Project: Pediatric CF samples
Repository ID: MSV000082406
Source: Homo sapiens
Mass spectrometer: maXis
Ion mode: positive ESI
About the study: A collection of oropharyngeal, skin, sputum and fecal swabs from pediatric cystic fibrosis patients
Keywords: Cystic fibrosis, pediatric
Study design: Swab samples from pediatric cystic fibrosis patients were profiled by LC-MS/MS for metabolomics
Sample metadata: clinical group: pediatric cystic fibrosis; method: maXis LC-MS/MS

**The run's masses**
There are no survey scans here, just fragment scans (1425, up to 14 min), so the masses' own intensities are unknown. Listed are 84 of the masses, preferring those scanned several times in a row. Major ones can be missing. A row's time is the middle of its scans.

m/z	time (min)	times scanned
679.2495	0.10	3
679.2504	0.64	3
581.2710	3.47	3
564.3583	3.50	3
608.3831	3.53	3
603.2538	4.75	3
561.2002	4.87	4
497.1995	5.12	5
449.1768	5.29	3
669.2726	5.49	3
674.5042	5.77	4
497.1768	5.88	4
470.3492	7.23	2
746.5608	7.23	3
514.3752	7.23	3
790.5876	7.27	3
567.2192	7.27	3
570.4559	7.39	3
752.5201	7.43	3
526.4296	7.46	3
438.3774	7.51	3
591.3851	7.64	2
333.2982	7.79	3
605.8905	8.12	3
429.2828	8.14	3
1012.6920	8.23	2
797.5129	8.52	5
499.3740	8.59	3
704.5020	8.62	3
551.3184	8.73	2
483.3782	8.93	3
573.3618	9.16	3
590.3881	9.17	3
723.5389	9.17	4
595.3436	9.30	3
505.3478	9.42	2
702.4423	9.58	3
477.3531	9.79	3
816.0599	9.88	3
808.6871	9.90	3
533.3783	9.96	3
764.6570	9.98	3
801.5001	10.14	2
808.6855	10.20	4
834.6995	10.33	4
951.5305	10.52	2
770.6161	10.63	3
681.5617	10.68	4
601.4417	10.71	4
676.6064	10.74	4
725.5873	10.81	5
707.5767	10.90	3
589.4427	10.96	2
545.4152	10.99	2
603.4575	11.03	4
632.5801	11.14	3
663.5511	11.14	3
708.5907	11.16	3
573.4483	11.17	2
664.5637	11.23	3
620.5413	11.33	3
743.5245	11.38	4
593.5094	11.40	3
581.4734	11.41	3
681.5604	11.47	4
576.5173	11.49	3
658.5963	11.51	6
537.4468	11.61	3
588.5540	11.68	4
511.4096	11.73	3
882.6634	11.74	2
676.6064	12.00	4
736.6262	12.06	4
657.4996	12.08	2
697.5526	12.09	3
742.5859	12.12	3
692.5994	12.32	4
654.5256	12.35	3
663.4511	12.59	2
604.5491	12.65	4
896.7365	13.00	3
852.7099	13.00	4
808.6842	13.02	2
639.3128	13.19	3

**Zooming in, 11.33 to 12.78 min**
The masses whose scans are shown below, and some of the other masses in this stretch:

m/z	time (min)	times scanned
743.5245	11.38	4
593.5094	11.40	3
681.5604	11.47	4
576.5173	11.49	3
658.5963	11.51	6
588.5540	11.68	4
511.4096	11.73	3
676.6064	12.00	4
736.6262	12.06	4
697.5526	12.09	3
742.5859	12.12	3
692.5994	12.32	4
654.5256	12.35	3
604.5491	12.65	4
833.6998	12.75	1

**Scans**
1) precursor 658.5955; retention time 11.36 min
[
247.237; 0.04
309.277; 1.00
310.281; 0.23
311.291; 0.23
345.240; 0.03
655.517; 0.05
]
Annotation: Tentative composition C39H80NO6+. Estimated probability 0.59.
Structure candidates for C39H76O6 [M+NH4]+, most likely first:
  CCCCCCCCC=CCCCCCCCC(=O)OCCOCCOCCOCCOCCCCCCCCCCCCC (in silico) (0.15)
  not listed (0.85)
Peak assignments:
  309.277 = C20H37O2+

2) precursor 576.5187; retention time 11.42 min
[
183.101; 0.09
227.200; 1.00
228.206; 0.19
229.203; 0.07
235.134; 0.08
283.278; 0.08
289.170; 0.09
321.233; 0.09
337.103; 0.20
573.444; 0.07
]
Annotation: C33H70NO6+; most likely C33H66O6 as [M+NH4]+. No structure assigned. Estimated probability 0.85. Class: Fatty Acyls. A better scan would help confirm this.
Structure candidates for C33H66O6 [M+NH4]+, most likely first:
  2-[2-[2-(2-tridecoxyethoxy)ethoxy]ethoxy]ethyl dodecanoate, CCCCCCCCCCCCCOCCOCCOCCOCCOC(=O)CCCCCCCCCCC (0.44)
  not listed (0.56)
Peak assignments:
  183.101 = C10H15O3+
  227.200 = C14H27O2+

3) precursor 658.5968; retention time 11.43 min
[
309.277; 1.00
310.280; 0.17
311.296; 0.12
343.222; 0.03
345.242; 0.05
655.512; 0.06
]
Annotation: Tentative composition C39H80NO6+. Estimated probability 0.59.
Structure candidates for C39H76O6 [M+NH4]+, most likely first:
  CCCCCCCCC=CCCCCCCCC(=O)OCCOCCOCCOCCOCCCCCCCCCCCCC (in silico) (0.15)
  not listed (0.85)
Peak assignments:
  309.277 = C20H37O2+

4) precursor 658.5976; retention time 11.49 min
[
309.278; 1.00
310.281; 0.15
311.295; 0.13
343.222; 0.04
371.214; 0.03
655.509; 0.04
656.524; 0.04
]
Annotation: Tentative composition C39H80NO6+. Estimated probability 0.59.
Structure candidates for C39H76O6 [M+NH4]+, most likely first:
  CCCCCCCCC=CCCCCCCCC(=O)OCCOCCOCCOCCOCCCCCCCCCCCCC (in silico) (0.15)
  not listed (0.85)
Peak assignments:
  309.278 = C20H37O2+
  311.295 = C20H39O2+

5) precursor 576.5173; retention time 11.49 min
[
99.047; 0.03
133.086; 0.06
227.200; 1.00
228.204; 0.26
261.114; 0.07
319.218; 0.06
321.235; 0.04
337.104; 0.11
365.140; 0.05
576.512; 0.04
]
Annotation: C33H70NO6+; most likely C33H66O6 as [M+NH4]+. No structure assigned. Estimated probability 0.88.
Structure candidates for C33H66O6 [M+NH4]+, most likely first:
  2-[2-[2-(2-tridecoxyethoxy)ethoxy]ethoxy]ethyl dodecanoate, CCCCCCCCCCCCCOCCOCCOCCOCCOC(=O)CCCCCCCCCCC (0.51)
  not listed (0.49)
Peak assignments:
  227.200 = C14H27O2+
  576.512 = C33H70NO6+ precursor

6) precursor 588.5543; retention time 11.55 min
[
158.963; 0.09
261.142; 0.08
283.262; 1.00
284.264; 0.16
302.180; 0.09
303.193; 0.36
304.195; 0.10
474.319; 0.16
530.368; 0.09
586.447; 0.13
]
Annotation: C35H74NO5+; most likely C35H70O5 as [M+NH4]+. No structure assigned. A better scan would help confirm this. Estimated probability 0.83.
Structure candidates for C35H70O5 [M+NH4]+, most likely first:
  2-[2-(2-tridecoxyethoxy)ethoxy]ethyl hexadecanoate, CCCCCCCCCCCCCCCC(=O)OCCOCCOCCOCCCCCCCCCCCCC (0.42)
  not listed (0.58)
Peak assignments:
  283.262 = C18H35O2+

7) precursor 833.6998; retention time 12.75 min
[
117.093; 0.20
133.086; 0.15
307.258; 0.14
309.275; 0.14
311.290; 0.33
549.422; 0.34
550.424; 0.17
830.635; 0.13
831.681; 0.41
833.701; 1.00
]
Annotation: Small ions: 133.086 C6H13O3+.

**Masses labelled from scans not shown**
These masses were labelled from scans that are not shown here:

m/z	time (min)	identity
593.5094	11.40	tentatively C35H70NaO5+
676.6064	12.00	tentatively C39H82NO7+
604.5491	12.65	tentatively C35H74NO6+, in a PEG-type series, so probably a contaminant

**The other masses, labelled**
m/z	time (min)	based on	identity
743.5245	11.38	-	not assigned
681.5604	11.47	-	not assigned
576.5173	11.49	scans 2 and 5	probably C33H66O6 [M+NH4]+
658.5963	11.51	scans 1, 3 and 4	tentatively C39H80NO6+
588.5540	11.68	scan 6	probably C35H70O5 [M+NH4]+
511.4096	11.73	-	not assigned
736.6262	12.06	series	likely an ethoxylated polymer, in a series with steps of C2H4O
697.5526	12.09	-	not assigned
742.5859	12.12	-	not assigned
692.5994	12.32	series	likely an ethoxylated polymer, in a series with steps of C2H4O
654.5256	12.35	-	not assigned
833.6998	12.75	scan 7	not assigned